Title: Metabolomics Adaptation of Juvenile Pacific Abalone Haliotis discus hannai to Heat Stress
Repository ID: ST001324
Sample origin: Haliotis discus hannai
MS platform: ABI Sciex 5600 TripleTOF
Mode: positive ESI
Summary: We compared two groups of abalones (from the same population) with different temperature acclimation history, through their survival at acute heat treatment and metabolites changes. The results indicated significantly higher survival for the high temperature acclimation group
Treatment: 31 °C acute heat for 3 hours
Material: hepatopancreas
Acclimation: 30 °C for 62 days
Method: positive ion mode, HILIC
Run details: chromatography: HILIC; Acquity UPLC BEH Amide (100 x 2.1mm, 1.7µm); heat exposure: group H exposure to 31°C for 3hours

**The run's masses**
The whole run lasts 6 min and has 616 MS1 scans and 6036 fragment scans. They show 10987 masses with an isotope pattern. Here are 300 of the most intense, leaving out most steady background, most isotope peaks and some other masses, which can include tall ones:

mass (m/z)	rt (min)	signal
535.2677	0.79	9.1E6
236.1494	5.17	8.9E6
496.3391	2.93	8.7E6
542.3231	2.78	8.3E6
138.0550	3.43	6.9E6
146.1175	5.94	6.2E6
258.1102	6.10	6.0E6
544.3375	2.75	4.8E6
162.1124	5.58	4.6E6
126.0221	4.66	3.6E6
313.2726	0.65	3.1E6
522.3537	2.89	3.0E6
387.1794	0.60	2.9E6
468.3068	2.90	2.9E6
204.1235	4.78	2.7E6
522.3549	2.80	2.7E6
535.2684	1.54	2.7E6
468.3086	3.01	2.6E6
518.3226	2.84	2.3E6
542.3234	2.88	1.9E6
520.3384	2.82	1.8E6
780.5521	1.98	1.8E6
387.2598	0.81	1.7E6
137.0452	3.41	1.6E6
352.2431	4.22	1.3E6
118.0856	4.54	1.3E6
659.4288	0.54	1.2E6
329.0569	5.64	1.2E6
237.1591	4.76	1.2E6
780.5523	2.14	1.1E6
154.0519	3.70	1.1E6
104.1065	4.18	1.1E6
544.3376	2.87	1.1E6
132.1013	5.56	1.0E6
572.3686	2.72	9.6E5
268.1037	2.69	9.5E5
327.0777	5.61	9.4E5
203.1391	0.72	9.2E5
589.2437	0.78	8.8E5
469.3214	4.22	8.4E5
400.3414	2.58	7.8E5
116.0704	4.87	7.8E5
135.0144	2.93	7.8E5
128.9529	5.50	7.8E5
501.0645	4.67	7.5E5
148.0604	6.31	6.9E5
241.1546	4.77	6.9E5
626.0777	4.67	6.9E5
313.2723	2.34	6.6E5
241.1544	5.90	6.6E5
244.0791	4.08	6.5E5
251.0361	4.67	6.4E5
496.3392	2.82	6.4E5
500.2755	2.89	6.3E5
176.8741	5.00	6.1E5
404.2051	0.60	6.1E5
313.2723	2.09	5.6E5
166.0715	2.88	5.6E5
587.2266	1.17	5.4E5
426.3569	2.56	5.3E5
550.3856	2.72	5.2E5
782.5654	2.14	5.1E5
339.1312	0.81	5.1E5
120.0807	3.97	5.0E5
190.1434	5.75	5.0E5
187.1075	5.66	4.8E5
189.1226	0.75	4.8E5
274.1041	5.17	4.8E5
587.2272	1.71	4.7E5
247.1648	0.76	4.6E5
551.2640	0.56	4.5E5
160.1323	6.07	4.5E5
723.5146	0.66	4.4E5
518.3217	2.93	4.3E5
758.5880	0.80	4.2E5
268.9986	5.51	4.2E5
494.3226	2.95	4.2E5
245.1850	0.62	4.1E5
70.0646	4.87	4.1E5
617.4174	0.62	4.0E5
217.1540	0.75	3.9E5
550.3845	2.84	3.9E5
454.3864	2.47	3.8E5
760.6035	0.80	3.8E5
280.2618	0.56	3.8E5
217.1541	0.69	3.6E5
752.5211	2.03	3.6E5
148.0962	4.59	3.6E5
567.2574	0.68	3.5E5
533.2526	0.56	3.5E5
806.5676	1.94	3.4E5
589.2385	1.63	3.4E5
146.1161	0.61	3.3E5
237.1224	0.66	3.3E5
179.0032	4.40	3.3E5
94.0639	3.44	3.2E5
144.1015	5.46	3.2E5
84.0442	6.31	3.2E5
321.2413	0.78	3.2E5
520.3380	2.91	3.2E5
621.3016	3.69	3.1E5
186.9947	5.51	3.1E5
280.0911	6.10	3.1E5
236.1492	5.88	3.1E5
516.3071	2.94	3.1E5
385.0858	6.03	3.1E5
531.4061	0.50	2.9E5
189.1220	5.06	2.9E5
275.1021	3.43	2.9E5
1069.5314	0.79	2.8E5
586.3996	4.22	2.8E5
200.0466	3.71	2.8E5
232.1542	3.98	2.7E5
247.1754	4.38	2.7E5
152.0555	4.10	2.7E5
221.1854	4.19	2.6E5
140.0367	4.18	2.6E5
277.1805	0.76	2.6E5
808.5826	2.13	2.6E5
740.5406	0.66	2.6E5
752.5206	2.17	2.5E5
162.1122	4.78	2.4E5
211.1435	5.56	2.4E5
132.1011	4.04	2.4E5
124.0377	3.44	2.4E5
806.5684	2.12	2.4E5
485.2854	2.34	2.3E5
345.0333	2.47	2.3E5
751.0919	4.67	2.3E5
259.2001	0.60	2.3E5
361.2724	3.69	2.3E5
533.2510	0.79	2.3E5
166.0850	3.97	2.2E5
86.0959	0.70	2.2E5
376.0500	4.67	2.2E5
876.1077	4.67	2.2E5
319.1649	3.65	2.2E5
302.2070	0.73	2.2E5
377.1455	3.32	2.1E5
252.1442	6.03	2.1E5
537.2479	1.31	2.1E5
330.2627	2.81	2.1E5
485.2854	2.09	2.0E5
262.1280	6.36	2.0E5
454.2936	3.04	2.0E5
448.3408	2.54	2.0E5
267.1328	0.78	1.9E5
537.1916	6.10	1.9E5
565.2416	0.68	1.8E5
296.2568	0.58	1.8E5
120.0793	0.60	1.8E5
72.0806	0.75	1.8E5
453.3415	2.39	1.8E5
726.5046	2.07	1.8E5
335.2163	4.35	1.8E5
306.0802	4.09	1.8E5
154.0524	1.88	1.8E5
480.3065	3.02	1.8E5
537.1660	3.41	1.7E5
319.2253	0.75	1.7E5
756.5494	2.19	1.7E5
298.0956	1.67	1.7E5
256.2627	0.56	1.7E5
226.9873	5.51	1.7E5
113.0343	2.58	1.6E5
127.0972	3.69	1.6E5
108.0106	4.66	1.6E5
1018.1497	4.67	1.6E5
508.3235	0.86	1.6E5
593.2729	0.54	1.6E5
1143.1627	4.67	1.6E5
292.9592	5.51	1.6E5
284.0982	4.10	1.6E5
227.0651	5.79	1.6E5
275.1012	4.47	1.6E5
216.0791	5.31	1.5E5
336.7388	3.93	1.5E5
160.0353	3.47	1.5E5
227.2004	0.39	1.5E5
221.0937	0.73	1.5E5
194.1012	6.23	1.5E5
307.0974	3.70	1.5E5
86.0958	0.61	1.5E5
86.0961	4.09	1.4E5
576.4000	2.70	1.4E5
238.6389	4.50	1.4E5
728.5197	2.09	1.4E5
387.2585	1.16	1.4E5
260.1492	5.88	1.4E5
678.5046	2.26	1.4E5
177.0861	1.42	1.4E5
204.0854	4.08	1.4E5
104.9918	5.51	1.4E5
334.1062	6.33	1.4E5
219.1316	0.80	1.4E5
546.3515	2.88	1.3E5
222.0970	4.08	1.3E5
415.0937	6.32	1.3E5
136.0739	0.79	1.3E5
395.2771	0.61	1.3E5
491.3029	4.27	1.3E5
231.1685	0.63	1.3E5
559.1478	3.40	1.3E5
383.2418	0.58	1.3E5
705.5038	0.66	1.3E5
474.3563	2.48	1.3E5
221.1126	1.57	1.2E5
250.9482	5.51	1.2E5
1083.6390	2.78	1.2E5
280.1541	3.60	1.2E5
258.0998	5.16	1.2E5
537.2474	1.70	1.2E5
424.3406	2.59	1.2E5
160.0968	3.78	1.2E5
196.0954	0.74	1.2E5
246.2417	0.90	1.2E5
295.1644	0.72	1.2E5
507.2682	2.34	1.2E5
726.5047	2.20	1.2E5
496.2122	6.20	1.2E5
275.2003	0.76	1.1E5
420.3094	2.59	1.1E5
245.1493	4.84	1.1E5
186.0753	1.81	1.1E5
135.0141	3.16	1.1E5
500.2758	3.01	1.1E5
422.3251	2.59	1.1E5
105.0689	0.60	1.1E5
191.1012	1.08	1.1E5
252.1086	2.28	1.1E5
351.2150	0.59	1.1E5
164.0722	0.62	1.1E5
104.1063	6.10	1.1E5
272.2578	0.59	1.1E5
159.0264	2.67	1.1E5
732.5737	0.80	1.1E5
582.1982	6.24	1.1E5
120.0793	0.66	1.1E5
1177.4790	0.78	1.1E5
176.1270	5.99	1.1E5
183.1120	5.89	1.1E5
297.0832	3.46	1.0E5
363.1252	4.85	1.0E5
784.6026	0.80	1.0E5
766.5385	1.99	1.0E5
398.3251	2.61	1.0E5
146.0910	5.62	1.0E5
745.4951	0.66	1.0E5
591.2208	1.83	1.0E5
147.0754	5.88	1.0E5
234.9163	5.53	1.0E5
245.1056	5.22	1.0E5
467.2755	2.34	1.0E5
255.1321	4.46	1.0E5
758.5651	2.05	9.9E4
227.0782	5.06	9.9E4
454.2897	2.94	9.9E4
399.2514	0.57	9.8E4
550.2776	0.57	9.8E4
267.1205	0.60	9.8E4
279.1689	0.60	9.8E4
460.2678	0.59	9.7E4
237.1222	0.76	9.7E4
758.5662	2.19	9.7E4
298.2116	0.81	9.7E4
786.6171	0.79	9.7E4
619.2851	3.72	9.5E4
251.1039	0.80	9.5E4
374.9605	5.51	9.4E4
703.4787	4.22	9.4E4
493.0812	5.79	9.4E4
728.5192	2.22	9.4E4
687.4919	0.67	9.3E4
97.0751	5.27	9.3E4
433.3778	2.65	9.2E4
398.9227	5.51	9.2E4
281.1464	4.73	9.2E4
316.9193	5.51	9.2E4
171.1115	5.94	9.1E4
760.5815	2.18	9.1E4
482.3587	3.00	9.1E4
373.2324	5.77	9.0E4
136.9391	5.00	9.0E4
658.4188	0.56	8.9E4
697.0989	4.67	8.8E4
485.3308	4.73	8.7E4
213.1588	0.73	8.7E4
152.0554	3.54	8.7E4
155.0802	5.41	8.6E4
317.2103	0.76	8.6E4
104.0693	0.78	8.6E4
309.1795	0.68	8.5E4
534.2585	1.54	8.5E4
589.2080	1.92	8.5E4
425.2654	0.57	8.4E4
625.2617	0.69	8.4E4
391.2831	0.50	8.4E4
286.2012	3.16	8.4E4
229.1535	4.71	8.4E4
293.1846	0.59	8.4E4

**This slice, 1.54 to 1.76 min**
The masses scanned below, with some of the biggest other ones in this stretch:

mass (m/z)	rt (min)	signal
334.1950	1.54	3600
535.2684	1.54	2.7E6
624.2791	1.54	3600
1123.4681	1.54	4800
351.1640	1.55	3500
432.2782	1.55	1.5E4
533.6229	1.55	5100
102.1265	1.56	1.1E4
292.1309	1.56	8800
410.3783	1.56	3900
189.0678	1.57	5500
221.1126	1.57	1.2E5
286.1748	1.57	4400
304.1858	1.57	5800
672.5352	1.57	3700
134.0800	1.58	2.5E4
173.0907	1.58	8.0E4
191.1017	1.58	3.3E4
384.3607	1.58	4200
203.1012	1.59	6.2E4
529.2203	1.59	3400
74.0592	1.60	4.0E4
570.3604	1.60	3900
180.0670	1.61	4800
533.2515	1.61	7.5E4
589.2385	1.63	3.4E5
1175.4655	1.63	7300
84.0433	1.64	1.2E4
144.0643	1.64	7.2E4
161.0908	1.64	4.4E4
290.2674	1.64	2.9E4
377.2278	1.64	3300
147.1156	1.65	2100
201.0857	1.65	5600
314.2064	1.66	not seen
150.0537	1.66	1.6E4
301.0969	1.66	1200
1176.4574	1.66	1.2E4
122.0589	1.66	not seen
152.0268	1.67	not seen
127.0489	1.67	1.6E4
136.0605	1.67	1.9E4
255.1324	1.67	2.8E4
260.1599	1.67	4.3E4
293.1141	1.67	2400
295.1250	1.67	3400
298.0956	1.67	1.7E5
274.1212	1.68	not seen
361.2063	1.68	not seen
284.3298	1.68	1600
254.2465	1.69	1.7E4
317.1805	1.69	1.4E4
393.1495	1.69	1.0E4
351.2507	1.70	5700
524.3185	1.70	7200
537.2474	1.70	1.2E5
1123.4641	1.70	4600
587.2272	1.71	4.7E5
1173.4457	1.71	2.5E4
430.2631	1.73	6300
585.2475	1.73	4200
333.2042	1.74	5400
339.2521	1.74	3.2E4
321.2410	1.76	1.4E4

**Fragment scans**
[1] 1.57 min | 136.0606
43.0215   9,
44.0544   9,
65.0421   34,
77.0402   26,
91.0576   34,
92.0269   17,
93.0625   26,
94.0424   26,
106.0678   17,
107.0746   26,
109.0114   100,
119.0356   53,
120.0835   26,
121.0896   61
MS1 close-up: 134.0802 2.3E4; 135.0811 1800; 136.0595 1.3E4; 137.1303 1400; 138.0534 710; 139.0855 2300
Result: Tentative composition C5H6N5+. The call may need more than this one scan. Much of the strong signal is not assigned to this ion.

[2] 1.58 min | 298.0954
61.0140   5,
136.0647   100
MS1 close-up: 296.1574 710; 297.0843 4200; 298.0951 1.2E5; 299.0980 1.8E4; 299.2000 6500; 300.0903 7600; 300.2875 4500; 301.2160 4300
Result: Neutral formula C11H15N5O3S ([M+H]+); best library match 5'-methylthioadenosine, SMILES CSCC1OC(n2cnc3c(N)ncnc32)C(O)C1O. A positional isomer or stereoisomer could give the same spectrum. Class: Nucleosides, nucleotides, and analogues > 5-deoxyribonucleosides.

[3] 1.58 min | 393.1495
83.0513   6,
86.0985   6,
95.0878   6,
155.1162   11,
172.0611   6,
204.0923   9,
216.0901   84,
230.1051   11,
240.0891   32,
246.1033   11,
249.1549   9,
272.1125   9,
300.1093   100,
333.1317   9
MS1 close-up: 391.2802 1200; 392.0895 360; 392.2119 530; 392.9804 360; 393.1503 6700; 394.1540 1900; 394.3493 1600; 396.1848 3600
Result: Tentatively COC(=O)NC(C(=O)OC)C(O)Cc1c(C)nc2n(C)c3nc[nH]c3c(=O)n12 (C16H20N6O6, [M+H]+).
Annotated peaks: 333.1317 = C14H17N6O4+ | 272.1125 = C12H18NO6+ | 172.0611 = C7H10NO4+ | 95.0878 = C7H11+ | 86.0985 = C5H12N+ | 83.0513 = C5H7O+
Candidates for C16H20N6O6 [M+H]+, with the chance of each: COC(=O)NC(C(=O)OC)C(O)Cc1c(C)nc2n(C)c3nc[nH]c3c(=O)n12, p=0.63 | COC(=O)NC(CC(O)c1c(C)nc2n(C)c3nc[nH]c3c(=O)n12)C(=O)OC (in silico), p=0.03 | not listed, p=0.34

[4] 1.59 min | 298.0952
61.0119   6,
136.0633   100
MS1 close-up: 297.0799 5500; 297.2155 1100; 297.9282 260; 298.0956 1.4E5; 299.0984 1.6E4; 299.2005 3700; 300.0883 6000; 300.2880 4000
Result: [M+H]+ of C11H15N5O3S: 5'-methylthioadenosine, CSCC1OC(n2cnc3c(N)ncnc32)C(O)C1O. Class: 5'-deoxyribonucleosides.
Annotated peaks: 136.0633 = C5H6N5+ protonated adenine | 61.0119 = C2H5S+
Candidates for C11H15N5O3S [M+H]+, with the chance of each: 5'-methylthioadenosine, CSCC1OC(n2cnc3c(N)ncnc32)C(O)C1O, p=0.96 | not listed, p=0.04

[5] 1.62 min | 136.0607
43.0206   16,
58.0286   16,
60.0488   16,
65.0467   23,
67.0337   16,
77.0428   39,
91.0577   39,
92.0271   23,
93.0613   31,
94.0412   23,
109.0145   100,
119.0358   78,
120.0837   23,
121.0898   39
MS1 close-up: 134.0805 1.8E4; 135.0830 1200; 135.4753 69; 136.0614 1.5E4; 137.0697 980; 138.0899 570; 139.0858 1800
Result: Tentative composition C5H6N5+. The call may need more than this one scan.

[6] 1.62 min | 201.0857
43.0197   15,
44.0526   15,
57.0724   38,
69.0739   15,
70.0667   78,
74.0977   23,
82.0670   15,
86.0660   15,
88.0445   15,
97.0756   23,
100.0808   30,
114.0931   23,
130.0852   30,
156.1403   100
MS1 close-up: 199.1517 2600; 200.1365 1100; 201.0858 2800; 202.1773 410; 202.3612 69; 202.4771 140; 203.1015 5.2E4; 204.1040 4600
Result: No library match. Formula: undetermined. By mass alone: 74.0977 C4H12N+, 70.0667 C4H8N+, 43.0197 C2H3O+. Often a marker: 70.0667 (proline immonium); isomers are possible.

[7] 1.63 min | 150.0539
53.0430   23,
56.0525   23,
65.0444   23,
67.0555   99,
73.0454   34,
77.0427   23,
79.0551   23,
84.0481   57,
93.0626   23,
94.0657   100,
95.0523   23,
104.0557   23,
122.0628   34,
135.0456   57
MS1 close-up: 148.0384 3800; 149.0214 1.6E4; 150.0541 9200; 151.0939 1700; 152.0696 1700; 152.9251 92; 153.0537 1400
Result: Tentative composition C8H8NO2+. Much of the strong signal is not assigned to this ion.

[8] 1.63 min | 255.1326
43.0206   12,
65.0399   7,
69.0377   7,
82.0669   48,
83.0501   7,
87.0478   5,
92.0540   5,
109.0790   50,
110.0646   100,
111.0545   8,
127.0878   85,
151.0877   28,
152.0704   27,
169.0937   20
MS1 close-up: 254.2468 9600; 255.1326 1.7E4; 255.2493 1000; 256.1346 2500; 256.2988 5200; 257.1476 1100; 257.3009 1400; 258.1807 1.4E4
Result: Tentative composition C12H19N2O4+.
Annotated peaks: 152.0704 = C8H10NO2+ | 151.0877 = C8H11N2O+ | 127.0878 = C6H11N2O+ | 83.0501 = C5H7O+ | 82.0669 = C5H8N+ | 65.0399 = C5H5+

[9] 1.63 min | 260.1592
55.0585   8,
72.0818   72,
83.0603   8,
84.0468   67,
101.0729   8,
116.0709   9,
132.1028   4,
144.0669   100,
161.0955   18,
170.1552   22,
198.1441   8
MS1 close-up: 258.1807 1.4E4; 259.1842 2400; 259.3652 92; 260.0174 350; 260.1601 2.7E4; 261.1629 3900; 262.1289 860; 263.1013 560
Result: Likely formula C11H21N3O4 ([M+H]+, ion C11H22N3O4+). Class: Carboxylic acids and derivatives.
Annotated peaks: 170.1552 = C10H20NO+ | 144.0669 = C6H10NO3+ | 132.1028 = C6H14NO2+ | 116.0709 = C5H10NO2+ | 101.0729 = C4H9N2O+ | 83.0603 = C4H7N2+ | 72.0818 = C4H10N+
Candidates for C11H21N3O4 [M+H]+, with the chance of each: COC(=O)C(CCC(N)=O)NC(=O)C(N)C(C)C (in silico), p=0.14 | not listed, p=0.86

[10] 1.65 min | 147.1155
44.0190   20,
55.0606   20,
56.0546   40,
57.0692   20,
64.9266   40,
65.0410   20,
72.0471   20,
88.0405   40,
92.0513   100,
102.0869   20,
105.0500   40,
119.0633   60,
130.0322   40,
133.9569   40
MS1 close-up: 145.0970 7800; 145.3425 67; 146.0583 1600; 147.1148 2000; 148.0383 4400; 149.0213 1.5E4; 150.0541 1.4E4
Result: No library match. Formula: undetermined. By mass alone: 88.0405 C3H6NO2+, 57.0692 C4H9+.

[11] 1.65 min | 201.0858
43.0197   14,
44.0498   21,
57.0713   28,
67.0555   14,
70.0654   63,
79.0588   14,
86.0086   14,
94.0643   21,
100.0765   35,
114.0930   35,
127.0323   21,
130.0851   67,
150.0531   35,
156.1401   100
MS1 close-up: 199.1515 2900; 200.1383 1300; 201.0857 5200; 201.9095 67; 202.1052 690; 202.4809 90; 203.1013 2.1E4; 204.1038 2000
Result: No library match. Formula: undetermined. By mass alone: 70.0654 C4H8N+, 44.0498 C2H6N+, 43.0197 C2H3O+. Often a marker: 70.0654 (proline immonium); isomers are possible.

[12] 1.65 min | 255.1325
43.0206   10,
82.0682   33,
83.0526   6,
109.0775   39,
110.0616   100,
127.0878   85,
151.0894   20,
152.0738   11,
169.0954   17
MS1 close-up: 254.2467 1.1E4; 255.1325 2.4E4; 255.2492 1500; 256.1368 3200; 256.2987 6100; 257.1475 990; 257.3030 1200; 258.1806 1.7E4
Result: Tentative composition C12H19N2O4+.
Annotated peaks: 127.0878 = C6H11N2O+ | 110.0616 = C6H8NO+ | 109.0775 = C6H9N2+

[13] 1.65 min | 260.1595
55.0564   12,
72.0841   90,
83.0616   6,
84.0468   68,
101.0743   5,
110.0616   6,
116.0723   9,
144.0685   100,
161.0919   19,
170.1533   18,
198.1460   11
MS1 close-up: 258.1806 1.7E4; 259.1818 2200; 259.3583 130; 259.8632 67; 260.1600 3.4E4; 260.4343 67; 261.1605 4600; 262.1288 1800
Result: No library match. Formula: undetermined. By mass alone: 161.0919 C6H13N2O3+, 83.0616 C4H7N2+.

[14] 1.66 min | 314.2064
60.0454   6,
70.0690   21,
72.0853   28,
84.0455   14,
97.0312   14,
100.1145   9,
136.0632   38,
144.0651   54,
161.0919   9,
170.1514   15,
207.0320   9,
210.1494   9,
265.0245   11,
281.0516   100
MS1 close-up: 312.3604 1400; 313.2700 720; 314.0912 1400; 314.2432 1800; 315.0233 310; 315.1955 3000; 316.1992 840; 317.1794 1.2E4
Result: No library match. Formula: undetermined. By mass alone: 161.0919 C6H13N2O3+, 84.0455 C4H6NO+, 60.0454 C2H6NO+.

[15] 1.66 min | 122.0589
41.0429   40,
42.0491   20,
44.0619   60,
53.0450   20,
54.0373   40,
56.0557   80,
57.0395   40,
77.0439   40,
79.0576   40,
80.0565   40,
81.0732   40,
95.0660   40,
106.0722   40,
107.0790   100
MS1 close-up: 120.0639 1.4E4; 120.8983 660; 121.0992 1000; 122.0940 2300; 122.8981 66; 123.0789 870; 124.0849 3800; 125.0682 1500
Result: Tentative composition C7H8NO+. Possibly formed in the source. Much of the strong signal is not assigned to this ion.

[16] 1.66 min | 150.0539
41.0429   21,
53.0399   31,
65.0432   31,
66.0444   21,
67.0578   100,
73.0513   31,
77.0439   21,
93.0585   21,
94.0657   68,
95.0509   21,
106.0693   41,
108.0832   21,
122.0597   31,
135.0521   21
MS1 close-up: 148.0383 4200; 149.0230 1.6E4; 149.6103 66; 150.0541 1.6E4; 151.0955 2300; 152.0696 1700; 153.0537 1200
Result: The ion is C8H8NO2+. Much of the strong signal is not assigned to this ion.

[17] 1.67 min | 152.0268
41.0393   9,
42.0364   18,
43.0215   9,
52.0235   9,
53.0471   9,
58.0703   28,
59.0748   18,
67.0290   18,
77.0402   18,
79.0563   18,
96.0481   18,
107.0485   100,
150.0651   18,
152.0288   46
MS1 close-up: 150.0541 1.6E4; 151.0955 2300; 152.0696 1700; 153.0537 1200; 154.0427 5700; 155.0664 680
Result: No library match. Tentative formulas, best first: C6H6N3S+ 0.31. By mass alone: 67.0290 C3H3N2+.

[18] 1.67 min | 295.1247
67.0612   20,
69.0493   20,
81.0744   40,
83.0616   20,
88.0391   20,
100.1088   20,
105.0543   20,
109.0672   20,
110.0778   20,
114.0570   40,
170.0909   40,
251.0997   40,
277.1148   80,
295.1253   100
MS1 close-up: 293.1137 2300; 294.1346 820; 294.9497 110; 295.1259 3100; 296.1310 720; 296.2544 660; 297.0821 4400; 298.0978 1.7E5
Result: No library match. Formula: undetermined. By mass alone: 114.0570 C5H8NO2+, 109.0672 C7H9O+, 105.0543 C4H9O3+, 88.0391 C3H6NO2+, 83.0616 C4H7N2+.

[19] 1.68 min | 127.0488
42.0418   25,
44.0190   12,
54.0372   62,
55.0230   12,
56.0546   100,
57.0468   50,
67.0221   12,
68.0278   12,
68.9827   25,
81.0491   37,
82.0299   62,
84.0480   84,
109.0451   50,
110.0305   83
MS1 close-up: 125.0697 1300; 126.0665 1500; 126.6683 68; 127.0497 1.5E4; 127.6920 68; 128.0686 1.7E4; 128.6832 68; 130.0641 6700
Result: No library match. Formula: undetermined.

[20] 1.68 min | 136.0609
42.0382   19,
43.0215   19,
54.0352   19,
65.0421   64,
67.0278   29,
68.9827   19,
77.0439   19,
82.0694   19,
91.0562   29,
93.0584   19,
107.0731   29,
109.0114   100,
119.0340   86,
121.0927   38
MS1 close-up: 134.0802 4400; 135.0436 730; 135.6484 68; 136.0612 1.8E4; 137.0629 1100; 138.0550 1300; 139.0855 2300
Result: Tentative composition C5H6N5+. The call may need more than this one scan.

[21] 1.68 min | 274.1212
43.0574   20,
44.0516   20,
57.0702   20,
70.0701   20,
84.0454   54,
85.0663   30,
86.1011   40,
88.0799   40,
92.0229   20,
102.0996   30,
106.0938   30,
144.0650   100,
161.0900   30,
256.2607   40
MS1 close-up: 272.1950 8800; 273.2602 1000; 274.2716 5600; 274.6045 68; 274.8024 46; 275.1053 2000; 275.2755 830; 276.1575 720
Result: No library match. Formula: undetermined. By mass alone: 84.0454 C4H6NO+, 57.0702 C4H9+. Often a marker: 84.0454 (glutamate or glutamine fragment); isomers are possible.

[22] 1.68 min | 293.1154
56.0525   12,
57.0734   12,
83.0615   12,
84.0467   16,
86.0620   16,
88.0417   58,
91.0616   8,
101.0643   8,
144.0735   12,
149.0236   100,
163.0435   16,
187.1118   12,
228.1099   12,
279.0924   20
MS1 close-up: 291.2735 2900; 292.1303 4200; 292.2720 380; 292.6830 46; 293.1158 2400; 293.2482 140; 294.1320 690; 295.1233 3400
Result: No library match. Formula: undetermined. By mass alone: 86.0620 C4H8NO+, 83.0615 C4H7N2+.

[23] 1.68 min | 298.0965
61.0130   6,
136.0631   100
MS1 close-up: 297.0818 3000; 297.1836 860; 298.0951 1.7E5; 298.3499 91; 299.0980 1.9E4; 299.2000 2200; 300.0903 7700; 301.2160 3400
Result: [M+H]+, C11H15N5O3S, C1(O)C(CSC)OC(n2cnc3c(N)ncnc32)C1O, 5'-methylthioadenosine [level 2]. (Nucleosides, nucleotides, and analogues / 5-deoxyribonucleosides).
Annotated peaks: 136.0631 = C5H6N5+ protonated adenine

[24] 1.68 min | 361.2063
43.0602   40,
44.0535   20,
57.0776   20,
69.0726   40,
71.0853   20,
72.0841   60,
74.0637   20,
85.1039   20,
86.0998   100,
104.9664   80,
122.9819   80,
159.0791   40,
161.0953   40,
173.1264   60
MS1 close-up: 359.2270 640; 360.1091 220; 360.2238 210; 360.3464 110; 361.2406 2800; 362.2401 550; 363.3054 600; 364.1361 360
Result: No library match. Formula: undetermined. By mass alone: 71.0853 C5H11+.

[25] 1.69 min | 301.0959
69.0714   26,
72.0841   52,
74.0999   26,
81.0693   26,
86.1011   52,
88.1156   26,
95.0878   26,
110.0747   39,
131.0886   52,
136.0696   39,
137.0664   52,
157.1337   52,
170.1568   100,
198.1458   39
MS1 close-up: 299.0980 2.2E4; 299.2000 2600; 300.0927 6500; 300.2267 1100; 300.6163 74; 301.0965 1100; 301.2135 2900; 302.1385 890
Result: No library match. Formula: undetermined. By mass alone: 95.0878 C7H11+, 69.0714 C5H9+. The spectrum may be mixed.

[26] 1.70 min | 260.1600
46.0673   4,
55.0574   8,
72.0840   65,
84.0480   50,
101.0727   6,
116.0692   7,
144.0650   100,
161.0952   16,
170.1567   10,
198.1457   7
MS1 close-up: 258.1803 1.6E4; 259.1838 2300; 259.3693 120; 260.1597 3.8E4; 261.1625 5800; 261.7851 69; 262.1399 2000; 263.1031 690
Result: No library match. Formula: undetermined. By mass alone: 101.0727 C4H9N2O+.

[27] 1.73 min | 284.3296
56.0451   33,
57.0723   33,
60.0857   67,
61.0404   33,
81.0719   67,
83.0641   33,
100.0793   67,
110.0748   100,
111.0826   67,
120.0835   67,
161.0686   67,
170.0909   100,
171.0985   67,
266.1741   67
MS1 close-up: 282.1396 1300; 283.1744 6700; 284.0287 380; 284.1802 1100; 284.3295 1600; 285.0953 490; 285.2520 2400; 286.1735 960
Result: Tentative composition C19H42N+. The call may need more than this one scan. Much of the strong signal is not assigned to this ion. The spectrum may be mixed.

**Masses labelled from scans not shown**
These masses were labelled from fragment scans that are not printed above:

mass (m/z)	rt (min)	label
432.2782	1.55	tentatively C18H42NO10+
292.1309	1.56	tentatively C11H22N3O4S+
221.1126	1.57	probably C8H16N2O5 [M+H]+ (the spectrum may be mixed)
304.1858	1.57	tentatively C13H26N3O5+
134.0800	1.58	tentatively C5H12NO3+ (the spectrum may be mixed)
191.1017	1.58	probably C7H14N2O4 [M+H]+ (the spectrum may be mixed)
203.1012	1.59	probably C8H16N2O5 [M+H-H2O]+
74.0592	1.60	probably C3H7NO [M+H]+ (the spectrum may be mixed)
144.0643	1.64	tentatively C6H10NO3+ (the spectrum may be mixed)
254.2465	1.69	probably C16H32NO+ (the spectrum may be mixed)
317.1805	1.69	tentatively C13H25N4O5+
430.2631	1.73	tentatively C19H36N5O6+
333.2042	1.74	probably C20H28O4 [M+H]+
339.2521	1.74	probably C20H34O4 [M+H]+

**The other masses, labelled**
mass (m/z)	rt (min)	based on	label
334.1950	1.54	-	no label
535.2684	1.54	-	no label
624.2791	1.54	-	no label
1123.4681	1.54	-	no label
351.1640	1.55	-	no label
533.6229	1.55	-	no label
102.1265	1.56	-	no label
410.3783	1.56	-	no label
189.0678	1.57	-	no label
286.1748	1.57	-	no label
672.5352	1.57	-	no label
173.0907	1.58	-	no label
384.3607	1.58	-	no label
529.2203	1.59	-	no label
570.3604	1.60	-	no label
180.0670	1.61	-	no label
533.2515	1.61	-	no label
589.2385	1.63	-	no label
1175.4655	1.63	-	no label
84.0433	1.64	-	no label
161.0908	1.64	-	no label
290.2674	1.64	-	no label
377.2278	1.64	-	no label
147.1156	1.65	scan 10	no label
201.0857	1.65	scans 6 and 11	no label
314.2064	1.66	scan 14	no label
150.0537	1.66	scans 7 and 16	tentatively C8H8NO2+ (the spectrum may be mixed)
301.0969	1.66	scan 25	no label
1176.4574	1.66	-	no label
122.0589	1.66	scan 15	tentatively C7H8NO+ (the spectrum may be mixed) (not in the survey scan, so doubtful)
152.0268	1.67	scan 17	no label
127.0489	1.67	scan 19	no label
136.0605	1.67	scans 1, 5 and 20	tentatively C5H6N5+ (the spectrum may be mixed)
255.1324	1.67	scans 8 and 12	tentatively C12H19N2O4+
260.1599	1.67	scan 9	probably C11H21N3O4 [M+H]+
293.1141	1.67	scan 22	no label
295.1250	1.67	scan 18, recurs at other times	no label (perhaps background, or a peak's tail)
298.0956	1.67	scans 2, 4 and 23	putatively 5'-methylthioadenosine, C11H15N5O3S [M+H]+
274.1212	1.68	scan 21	no label
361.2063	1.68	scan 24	no label
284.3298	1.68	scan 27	tentatively C19H42N+ (the spectrum may be mixed)
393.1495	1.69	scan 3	tentatively COC(=O)NC(C(=O)OC)C(O)Cc1c(C)nc2n(C)c3nc[nH]c3c(=O)n12, C16H20N6O6 [M+H]+
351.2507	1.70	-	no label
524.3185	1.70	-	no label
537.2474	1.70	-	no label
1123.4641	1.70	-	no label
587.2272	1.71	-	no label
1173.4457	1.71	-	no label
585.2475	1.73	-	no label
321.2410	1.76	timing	probably [M+H-H2O]+ of the molecule that gives 339.2521 (C20H34O4)

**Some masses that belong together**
- At 1.74 min, 2 masses probably come from one molecule, C20H34O4: 339.2521 [M+H]+ and 321.2410 [M+H-H2O]+.